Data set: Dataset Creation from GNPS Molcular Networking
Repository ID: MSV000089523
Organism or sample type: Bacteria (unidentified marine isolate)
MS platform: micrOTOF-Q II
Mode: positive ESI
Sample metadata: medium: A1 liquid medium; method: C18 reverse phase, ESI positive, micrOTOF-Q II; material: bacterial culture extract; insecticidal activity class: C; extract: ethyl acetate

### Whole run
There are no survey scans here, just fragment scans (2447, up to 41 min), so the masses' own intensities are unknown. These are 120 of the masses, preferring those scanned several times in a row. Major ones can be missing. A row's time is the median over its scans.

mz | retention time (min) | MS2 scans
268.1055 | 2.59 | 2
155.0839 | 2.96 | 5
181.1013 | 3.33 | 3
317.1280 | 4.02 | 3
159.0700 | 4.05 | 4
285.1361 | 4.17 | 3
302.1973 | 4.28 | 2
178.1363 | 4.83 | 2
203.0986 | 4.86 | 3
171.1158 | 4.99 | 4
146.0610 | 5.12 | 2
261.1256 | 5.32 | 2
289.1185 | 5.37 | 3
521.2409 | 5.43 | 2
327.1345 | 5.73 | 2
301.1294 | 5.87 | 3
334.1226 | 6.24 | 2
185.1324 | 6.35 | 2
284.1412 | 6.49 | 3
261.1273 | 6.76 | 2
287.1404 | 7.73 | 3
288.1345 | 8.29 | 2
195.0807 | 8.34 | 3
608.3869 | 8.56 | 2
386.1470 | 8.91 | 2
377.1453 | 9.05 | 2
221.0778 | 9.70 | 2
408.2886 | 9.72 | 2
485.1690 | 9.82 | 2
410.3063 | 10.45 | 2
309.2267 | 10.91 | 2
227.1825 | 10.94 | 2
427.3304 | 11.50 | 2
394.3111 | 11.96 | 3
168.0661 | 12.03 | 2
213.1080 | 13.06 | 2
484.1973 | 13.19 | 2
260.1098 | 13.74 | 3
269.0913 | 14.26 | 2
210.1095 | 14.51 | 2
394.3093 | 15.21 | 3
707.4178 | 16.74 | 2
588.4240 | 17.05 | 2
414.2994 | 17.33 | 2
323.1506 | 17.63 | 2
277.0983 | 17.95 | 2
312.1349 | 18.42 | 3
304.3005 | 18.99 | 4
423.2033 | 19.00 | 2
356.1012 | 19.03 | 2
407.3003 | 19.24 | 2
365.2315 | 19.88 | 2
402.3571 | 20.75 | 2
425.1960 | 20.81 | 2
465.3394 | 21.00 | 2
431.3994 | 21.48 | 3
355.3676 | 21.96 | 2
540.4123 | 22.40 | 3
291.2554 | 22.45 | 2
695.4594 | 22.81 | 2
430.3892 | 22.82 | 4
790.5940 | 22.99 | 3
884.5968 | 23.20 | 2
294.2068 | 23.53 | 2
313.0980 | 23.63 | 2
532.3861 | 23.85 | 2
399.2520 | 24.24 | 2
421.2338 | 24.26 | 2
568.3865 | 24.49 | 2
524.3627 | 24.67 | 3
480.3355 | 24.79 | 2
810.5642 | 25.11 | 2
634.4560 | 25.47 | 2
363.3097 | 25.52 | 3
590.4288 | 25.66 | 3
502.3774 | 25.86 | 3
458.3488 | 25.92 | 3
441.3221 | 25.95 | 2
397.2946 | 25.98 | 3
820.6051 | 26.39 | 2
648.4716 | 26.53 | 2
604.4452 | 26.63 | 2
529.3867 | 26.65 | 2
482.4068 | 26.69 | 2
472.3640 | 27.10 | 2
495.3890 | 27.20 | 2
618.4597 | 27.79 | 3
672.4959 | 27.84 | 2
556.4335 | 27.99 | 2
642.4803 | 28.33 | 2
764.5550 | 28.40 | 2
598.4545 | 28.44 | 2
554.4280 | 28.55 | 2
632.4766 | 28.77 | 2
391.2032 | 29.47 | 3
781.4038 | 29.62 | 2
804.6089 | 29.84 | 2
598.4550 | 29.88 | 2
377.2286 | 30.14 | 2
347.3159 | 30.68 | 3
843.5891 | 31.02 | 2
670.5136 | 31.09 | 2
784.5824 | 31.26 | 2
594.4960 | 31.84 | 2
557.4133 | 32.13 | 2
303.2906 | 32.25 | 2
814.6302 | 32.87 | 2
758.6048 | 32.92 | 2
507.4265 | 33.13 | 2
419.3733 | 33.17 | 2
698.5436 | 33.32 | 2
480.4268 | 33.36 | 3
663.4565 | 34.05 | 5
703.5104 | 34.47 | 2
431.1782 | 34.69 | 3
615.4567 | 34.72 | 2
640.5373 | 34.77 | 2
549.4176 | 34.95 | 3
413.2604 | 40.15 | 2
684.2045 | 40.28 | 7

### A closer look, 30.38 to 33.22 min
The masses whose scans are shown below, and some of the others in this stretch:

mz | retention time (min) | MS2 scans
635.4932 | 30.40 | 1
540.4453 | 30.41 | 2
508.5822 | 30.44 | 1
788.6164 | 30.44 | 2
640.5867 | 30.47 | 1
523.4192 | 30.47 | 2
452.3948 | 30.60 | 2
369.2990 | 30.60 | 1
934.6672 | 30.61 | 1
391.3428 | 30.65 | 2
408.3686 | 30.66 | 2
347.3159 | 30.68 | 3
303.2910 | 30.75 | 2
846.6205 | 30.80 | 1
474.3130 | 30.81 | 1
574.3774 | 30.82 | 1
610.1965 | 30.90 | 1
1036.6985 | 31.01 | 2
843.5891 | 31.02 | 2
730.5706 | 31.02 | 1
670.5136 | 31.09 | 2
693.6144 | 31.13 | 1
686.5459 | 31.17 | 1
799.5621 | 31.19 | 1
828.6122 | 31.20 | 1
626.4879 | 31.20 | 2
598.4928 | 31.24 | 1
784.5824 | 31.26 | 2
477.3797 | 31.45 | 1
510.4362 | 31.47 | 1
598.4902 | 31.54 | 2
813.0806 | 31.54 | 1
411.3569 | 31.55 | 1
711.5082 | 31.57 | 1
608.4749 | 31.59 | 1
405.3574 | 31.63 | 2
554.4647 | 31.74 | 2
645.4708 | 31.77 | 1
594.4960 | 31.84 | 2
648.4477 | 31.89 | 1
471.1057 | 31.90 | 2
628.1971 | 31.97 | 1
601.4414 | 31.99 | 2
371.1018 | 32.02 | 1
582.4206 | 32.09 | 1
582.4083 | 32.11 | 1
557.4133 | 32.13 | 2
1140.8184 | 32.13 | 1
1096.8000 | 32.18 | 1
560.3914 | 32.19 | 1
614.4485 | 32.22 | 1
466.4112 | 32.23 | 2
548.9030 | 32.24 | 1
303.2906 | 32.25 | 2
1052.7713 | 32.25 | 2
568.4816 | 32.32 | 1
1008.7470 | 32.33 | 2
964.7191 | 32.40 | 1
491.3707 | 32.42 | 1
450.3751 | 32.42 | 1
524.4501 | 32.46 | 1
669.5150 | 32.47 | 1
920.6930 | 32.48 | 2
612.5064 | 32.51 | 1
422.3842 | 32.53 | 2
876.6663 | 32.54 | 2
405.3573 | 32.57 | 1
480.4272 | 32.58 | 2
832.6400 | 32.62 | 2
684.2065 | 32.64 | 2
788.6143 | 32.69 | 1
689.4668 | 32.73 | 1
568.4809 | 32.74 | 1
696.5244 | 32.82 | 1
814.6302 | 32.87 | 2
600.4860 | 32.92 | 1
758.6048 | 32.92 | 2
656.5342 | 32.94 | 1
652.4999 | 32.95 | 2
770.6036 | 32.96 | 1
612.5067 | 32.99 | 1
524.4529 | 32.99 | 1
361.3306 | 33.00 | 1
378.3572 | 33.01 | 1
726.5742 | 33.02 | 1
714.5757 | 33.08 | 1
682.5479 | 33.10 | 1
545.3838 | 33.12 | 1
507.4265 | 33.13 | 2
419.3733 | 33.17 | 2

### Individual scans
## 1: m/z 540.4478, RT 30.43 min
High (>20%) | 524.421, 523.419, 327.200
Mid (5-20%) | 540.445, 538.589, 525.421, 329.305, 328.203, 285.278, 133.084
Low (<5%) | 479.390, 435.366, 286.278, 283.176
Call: [M+NH4]+ of C28H58O8; a weak lead is CCCCCCCCCCCCCCOCCOCCOCCOCCOCCOCCOCCO or something close to it. Estimated probability 0.66. Class: Organooxygen compounds.
Peaks:
- 540.445: precursor
- 523.419: C28H59O8+
- 479.390: C26H55O7+
- 327.200: C14H31O8+
- 285.278: C18H37O2+

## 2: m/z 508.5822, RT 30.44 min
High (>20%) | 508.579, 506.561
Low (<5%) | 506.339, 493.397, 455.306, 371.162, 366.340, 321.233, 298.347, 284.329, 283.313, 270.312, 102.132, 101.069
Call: Tentative composition C35H74N+.

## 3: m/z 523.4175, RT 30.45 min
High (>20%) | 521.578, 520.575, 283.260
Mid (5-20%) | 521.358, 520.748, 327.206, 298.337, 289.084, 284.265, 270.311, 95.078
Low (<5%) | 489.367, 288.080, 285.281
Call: Appears at about the same time as scan 1, and together they fit one molecule, C28H58O8, as [M+NH4]+ there and [M+H]+ here. That would make the ion C28H59O8+.

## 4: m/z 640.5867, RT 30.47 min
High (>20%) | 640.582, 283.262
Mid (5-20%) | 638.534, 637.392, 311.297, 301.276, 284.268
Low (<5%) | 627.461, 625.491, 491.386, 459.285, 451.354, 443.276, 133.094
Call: Tentative composition C39H78NO5+. Estimated probability 0.58.
Peaks:
- 640.582: precursor
- 283.262: C18H35O2+

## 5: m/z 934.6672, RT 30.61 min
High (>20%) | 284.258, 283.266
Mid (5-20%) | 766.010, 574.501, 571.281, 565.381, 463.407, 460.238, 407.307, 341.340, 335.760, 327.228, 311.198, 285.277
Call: No annotation.

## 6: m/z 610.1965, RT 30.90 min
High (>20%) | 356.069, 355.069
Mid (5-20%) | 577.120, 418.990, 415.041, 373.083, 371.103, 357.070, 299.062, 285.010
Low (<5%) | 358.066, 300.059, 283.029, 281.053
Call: Reads as siloxane background ion. Estimated probability 0.95.

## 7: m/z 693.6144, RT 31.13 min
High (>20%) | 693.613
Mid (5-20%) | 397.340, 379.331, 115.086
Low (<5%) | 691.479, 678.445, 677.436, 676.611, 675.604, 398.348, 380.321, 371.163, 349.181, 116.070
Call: Tentative composition C42H81N2O5+. Estimated probability 0.61.
Chance of each structure for C42H80N2O5 [M+H]+:
- CCCCCCCCCC=CCCCCCCCC(=O)OC(CCCCCCCCC)CCCCCCCC(=O)NC(CCCN)C(=O)O (0.18)
- CCCCCCCCCCCCCCCC(CC(=O)NC(CCCN)C(=O)O)OC(=O)CCCCCCCCCC1CC1CCCCCC (0.15)
- something else (0.67)
Peaks:
- 693.613: precursor
- 675.604: C42H79N2O4+
- 397.340: C23H45N2O3+
- 116.070: C5H10NO2+
- 115.086: C5H11N2O+

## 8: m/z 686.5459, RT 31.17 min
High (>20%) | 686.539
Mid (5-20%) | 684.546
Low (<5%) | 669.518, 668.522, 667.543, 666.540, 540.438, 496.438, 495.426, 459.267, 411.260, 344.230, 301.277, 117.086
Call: Losses from the precursor: NH3 to 669.518, HF to 666.540.

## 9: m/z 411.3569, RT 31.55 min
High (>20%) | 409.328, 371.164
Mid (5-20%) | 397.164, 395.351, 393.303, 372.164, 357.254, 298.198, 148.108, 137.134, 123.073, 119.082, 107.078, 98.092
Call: Unknown.

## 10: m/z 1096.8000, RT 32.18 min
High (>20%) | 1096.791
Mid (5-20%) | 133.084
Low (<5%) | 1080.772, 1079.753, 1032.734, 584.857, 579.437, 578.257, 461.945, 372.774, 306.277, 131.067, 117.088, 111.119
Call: Tentative composition C54H114NO20+. This scan alone may not settle the call.

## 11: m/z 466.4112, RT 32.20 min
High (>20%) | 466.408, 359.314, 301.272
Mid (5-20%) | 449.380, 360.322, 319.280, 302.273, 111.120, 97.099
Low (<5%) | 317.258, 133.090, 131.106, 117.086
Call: Ion C25H56NO6+, likely [M+NH4]+ of C25H52O6; structure open. Much of the strong signal is not assigned to this ion.

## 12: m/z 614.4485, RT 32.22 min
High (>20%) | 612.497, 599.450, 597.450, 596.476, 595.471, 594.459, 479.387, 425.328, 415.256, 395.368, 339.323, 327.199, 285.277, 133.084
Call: Unknown.

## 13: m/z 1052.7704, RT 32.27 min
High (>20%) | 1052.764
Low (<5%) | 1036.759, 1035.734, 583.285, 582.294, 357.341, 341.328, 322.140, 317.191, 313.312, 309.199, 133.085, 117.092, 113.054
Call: Tentative composition C52H110NO19+. This scan alone may not settle the call. Estimated probability 0.73.
Peaks:
- 1052.764: precursor
- 1035.734: C52H107O19+
- 583.285: C22H47O17+
- 582.294: C22H48NO16+
- 313.312: C20H41O2+
- 133.085: C6H13O3+
- 117.092: C6H13O2+

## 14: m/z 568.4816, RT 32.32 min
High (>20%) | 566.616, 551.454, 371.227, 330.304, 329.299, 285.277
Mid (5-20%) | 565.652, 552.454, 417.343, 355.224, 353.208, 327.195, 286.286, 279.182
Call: Losses from the precursor: NH3 to 551.454.

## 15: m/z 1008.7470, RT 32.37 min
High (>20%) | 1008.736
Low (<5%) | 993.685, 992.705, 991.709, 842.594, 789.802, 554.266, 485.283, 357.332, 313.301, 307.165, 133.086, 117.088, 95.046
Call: Tentative composition C50H106NO18+. This scan alone may not settle the call. Estimated probability 0.81.
Peaks:
- 1008.736: precursor
- 992.705: C49H102NO18+
- 991.709: C50H103O18+
- 357.332: C22H45O3+
- 307.165: C21H23O2+
- 133.086: C6H13O3+

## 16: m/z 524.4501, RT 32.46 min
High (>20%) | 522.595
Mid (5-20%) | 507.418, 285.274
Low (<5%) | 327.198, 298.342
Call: Tentative composition C28H62NO7+. Much of the strong signal is not assigned to this ion.

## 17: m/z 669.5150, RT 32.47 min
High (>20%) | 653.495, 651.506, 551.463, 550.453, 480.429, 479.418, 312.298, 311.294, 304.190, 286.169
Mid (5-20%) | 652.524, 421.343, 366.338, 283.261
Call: Losses from the precursor: H2O to 651.506. Formula candidates: C41H69N2O5+, score 0.09; C36H69N4O7+, score 0.08.

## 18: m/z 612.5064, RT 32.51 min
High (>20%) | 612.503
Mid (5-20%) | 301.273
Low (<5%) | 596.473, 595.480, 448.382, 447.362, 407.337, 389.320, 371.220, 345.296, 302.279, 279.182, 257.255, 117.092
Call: Tentative composition C32H70NO9+. Estimated probability 0.69.
Peaks:
- 612.503: precursor
- 595.480: C32H67O9+
- 407.337: C22H47O6+
- 301.273: C18H37O3+
- 117.092: C6H13O2+

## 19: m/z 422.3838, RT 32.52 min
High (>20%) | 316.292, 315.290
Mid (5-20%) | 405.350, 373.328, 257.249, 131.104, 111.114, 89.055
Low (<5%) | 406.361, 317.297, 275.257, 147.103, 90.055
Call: Ion C23H52NO5+, likely [M+NH4]+ of C23H48O5; structure open. Much of the strong signal is not assigned to this ion.

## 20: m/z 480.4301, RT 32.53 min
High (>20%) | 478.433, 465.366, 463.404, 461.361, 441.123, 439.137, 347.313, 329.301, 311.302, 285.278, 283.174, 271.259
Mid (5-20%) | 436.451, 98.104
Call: Losses from the precursor: NH3 to 463.404.

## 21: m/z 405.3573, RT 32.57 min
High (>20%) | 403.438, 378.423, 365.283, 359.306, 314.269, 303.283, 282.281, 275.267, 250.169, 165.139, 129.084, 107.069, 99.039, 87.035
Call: Elutes with scan 19, and together they fit one molecule, C23H48O5, as [M+NH4]+ there and [M+H]+ here. So this ion is probably C23H49O5+.

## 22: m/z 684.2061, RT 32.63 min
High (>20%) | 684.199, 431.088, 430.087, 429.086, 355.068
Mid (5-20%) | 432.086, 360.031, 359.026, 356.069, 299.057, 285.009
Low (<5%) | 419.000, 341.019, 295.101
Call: Reads as siloxane background ion. Estimated probability 0.95.

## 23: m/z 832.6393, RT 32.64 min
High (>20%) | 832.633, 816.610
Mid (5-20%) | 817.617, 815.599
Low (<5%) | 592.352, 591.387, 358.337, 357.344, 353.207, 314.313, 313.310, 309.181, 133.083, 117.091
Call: Tentative composition C42H90NO14+. Estimated probability 0.80.
Peaks:
- 832.633: precursor
- 816.610: C41H86NO14+
- 815.599: C42H87O14+
- 592.352: C25H54NO14+
- 353.207: C23H29O3+
- 313.310: C20H41O2+
- 309.181: C21H25O2+
- 117.091: C6H13O2+

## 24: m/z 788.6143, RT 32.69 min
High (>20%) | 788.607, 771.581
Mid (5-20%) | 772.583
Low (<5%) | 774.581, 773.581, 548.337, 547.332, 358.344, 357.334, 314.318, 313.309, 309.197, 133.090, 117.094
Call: Tentative composition C40H86NO13+. Estimated probability 0.77.
Peaks:
- 788.607: precursor
- 772.583: C39H82NO13+
- 771.581: C40H83O13+
- 547.332: C24H51O13+
- 358.344: C25H44N+
- 357.334: C22H45O3+
- 313.309: C20H41O2+

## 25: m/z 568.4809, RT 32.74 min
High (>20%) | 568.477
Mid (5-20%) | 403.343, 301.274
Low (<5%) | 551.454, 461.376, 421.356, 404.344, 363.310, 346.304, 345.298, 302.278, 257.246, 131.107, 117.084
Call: Ion C30H66NO8+, likely [M+NH4]+ of C30H62O8; structure open. Estimated probability 0.84. Class: Organooxygen compounds.
Peaks:
- 568.477: precursor
- 551.454: C30H63O8+
- 363.310: C20H43O5+
- 301.274: C18H37O3+
- 257.246: C16H33O2+
- 131.107: C7H15O2+

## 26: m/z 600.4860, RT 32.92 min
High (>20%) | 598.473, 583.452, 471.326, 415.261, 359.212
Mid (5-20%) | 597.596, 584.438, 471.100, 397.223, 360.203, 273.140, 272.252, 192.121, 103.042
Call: Losses from the precursor: NH3 to 583.452.

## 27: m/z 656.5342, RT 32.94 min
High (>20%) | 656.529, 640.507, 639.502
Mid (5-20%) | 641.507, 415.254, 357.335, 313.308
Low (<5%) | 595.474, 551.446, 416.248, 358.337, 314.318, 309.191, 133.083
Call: [M+NH4]+ of C34H70O10; a weak lead is CCCCCCCCCCCCCCCCOCCOCCOCCOCCOCCOCCOCCOCCOCCO or something close to it. Estimated probability 0.52. Class: Organooxygen compounds.
Peaks:
- 656.529: precursor
- 639.502: C34H71O10+
- 595.474: C32H67O9+
- 416.248: C17H38NO10+
- 415.254: C18H39O10+
- 357.335: C22H45O3+
- 313.308: C20H41O2+
- 309.191: C14H29O7+

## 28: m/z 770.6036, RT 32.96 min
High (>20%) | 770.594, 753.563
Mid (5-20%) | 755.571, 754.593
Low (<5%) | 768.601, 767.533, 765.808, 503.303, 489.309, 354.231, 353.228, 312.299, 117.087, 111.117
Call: Tentative composition C40H84NO12+. This scan alone may not settle the call. Estimated probability 0.67.
Peaks:
- 770.594: precursor
- 753.563: C40H81O12+
- 503.303: C22H47O12+
- 111.117: C8H15+

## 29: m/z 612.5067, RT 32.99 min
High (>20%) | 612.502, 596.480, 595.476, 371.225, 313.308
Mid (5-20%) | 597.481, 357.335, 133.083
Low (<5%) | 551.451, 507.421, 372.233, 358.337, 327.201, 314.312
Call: [M+NH4]+ of C32H66O9; a weak lead is CCCCCCCCCCCCCCCCOCCOCCOCCOCCOCCOCCOCCOCCO or something close to it. Estimated probability 0.58. Class: Organooxygen compounds.
Peaks:
- 612.502: precursor
- 595.476: C32H67O9+
- 371.225: C16H35O9+
- 313.308: C20H41O2+

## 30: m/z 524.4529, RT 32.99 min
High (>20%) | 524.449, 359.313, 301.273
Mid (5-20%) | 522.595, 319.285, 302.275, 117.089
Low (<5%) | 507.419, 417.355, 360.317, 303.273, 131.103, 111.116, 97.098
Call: Tentative composition C28H62NO7+. Much of the strong signal is not assigned to this ion.

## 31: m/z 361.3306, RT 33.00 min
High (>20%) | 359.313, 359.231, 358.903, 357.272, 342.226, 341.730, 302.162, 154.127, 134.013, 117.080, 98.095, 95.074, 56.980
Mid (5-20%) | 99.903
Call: Tentative composition C21H45O4+. Another ion of the same compound would help confirm this.

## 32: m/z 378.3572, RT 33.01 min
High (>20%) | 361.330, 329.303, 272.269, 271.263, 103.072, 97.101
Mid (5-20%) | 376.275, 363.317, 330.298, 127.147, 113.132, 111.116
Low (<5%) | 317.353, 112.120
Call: Composition C21H48NO4+; not identified further. This scan alone may not settle the call.

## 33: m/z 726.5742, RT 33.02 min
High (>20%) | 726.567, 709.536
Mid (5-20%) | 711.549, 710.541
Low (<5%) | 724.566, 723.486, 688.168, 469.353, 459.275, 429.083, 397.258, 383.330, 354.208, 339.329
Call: Tentative composition C38H80NO11+. This scan alone may not settle the call. Estimated probability 0.79.
Peaks:
- 726.567: precursor
- 710.541: C37H76NO11+
- 709.536: C38H77O11+
- 459.275: C20H43O11+
- 397.258: C22H37O6+
- 383.330: C27H43O+

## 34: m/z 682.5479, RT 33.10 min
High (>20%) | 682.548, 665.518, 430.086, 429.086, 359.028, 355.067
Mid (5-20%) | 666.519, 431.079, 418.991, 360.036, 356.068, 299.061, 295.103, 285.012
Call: Tentative composition C36H76NO10+. This scan alone may not settle the call.

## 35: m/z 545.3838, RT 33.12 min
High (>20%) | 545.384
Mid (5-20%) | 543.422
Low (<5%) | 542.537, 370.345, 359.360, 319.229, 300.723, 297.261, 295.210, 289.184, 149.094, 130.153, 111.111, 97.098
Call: Tentative composition C28H58KO7+. Another ion of the same compound would help confirm this.

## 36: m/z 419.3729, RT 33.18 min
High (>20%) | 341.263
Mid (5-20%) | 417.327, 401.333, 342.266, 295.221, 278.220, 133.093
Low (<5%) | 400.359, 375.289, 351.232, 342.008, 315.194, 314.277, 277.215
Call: Tentative composition C24H51O5+. Another ion of the same compound would help confirm this. Much of the strong signal is not assigned to this ion.

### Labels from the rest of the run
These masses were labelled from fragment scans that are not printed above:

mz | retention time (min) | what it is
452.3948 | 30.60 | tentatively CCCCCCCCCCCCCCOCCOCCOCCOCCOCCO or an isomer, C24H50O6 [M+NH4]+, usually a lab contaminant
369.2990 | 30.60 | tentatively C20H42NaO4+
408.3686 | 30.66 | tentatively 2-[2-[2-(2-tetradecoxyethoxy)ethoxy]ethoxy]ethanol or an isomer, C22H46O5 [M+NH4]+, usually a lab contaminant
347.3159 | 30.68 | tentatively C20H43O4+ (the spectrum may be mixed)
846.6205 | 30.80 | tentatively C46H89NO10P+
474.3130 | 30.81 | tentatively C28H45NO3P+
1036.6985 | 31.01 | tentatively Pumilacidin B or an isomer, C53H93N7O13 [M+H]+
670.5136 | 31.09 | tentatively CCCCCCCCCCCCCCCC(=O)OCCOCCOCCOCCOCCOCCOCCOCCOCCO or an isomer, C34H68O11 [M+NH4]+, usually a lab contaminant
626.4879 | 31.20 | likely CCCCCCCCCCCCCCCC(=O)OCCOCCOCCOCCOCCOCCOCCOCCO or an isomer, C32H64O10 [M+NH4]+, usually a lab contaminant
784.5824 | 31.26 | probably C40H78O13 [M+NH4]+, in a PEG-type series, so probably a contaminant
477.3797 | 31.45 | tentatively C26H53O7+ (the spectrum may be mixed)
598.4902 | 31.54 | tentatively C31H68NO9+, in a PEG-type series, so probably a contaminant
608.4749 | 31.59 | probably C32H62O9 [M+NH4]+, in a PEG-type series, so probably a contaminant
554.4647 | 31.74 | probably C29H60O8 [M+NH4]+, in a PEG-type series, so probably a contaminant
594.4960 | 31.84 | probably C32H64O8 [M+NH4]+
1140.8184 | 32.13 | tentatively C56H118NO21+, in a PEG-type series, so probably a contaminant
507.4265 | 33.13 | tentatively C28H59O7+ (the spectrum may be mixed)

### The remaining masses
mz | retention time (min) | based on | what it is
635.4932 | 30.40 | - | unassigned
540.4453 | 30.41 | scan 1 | tentatively CCCCCCCCCCCCCCOCCOCCOCCOCCOCCOCCOCCO or an isomer, C28H58O8 [M+NH4]+, usually a lab contaminant
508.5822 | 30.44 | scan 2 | tentatively C35H74N+
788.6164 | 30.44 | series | probably an ethoxylated polymer, one of a series 44.026 Da apart in neutral mass
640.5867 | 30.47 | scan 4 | tentatively C39H78NO5+
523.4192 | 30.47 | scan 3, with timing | probably [M+H]+ of the molecule that gives 540.4453 (tentatively CCCCCCCCCCCCCCOCCOCCOCCOCCOCCOCCOCCO or an isomer), usually a lab contaminant
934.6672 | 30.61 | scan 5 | unassigned
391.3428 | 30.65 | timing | probably [M+H]+ of the molecule that gives 408.3686 (C22H46O5), usually a lab contaminant
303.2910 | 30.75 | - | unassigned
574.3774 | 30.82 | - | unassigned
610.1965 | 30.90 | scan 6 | probably a siloxane background ion
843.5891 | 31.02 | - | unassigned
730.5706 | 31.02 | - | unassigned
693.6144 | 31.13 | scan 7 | tentatively C42H81N2O5+
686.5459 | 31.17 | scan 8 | unassigned
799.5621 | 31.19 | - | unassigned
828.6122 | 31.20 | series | probably an ethoxylated polymer, one of a series 44.026 Da apart in neutral mass
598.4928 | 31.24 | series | probably an ethoxylated polymer, one of a series 44.026 Da apart in neutral mass
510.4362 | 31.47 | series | probably an ethoxylated polymer, one of a series 44.026 Da apart in neutral mass
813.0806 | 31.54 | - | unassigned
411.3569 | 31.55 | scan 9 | unassigned
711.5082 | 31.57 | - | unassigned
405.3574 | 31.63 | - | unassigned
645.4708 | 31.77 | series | probably an ethoxylated polymer, one of a series 44.026 Da apart in neutral mass
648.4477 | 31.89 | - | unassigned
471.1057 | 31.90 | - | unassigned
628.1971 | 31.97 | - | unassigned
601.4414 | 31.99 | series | probably an ethoxylated polymer, one of a series 44.026 Da apart in neutral mass
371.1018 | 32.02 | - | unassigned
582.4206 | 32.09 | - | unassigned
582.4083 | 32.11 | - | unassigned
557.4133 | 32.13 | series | probably an ethoxylated polymer, one of a series 44.026 Da apart in neutral mass
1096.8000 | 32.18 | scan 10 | tentatively C54H114NO20+, in a PEG-type series, so probably a contaminant
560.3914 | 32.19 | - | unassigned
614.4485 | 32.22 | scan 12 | unassigned
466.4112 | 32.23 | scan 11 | probably C25H52O6 [M+NH4]+ (the spectrum may be mixed), in a PEG-type series, so probably a contaminant
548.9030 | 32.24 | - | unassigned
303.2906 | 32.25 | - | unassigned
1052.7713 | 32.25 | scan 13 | tentatively C52H110NO19+, in a PEG-type series, so probably a contaminant
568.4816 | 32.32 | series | probably an ethoxylated polymer, one of a series 44.026 Da apart in neutral mass
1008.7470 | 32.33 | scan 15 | tentatively C50H106NO18+, in a PEG-type series, so probably a contaminant
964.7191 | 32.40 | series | probably an ethoxylated polymer, one of a series 44.026 Da apart in neutral mass
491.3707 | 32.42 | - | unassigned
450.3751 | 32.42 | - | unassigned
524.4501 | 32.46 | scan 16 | tentatively C28H62NO7+ (the spectrum may be mixed), in a PEG-type series, so probably a contaminant
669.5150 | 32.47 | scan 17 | unassigned
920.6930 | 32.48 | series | probably an ethoxylated polymer, one of a series 44.026 Da apart in neutral mass
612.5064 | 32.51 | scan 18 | tentatively C32H70NO9+
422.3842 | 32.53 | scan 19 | probably C23H48O5 [M+NH4]+ (the spectrum may be mixed), in a PEG-type series, so probably a contaminant
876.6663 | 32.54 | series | probably an ethoxylated polymer, one of a series 44.026 Da apart in neutral mass
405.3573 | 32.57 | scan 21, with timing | probably [M+H]+ of the molecule that gives 422.3842 (C23H48O5), in a PEG-type series, so probably a contaminant
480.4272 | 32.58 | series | probably an ethoxylated polymer, one of a series 44.026 Da apart in neutral mass
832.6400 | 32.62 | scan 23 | tentatively C42H90NO14+, in a PEG-type series, so probably a contaminant
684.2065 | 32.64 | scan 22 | probably a siloxane background ion
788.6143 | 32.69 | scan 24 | tentatively C40H86NO13+, in a PEG-type series, so probably a contaminant
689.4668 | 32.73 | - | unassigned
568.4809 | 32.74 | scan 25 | probably C30H62O8 [M+NH4]+, in a PEG-type series, so probably a contaminant
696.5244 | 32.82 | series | probably an ethoxylated polymer, one of a series 44.026 Da apart in neutral mass
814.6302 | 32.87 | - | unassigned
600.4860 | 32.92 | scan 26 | unassigned
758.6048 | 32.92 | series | probably an ethoxylated polymer, one of a series 44.026 Da apart in neutral mass
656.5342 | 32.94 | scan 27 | tentatively CCCCCCCCCCCCCCCCOCCOCCOCCOCCOCCOCCOCCOCCOCCO or an isomer, C34H70O10 [M+NH4]+, usually a lab contaminant
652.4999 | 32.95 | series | probably an ethoxylated polymer, one of a series 44.026 Da apart in neutral mass
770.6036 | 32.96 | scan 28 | tentatively C40H84NO12+
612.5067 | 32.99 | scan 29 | tentatively CCCCCCCCCCCCCCCCOCCOCCOCCOCCOCCOCCOCCOCCO or an isomer, C32H66O9 [M+NH4]+, usually a lab contaminant
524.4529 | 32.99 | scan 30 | tentatively C28H62NO7+ (the spectrum may be mixed), in a PEG-type series, so probably a contaminant
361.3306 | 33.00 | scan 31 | tentatively C21H45O4+
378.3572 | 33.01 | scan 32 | probably C21H48NO4+
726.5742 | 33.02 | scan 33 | tentatively C38H80NO11+
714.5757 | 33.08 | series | probably an ethoxylated polymer, one of a series 44.026 Da apart in neutral mass
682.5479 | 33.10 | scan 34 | tentatively C36H76NO10+
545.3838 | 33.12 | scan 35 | tentatively C28H58KO7+
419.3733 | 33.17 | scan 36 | tentatively C24H51O5+ (the spectrum may be mixed)

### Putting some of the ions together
- At 30.41 min, 2 masses probably come from one molecule, tentatively CCCCCCCCCCCCCCOCCOCCOCCOCCOCCOCCOCCO or an isomer (C28H58O8), usually a lab contaminant: 540.4453 [M+NH4]+ and 523.4192 [M+H]+.
- At 30.66 min, 2 masses probably come from one molecule, tentatively 2-[2-[2-(2-tetradecoxyethoxy)ethoxy]ethoxy]ethanol or an isomer (C22H46O5), usually a lab contaminant: 408.3686 [M+NH4]+ and 391.3428 [M+H]+.
- At 32.53 min, 2 masses probably come from one molecule, C23H48O5, in a PEG-type series, so probably a contaminant: 422.3842 [M+NH4]+ and 405.3573 [M+H]+.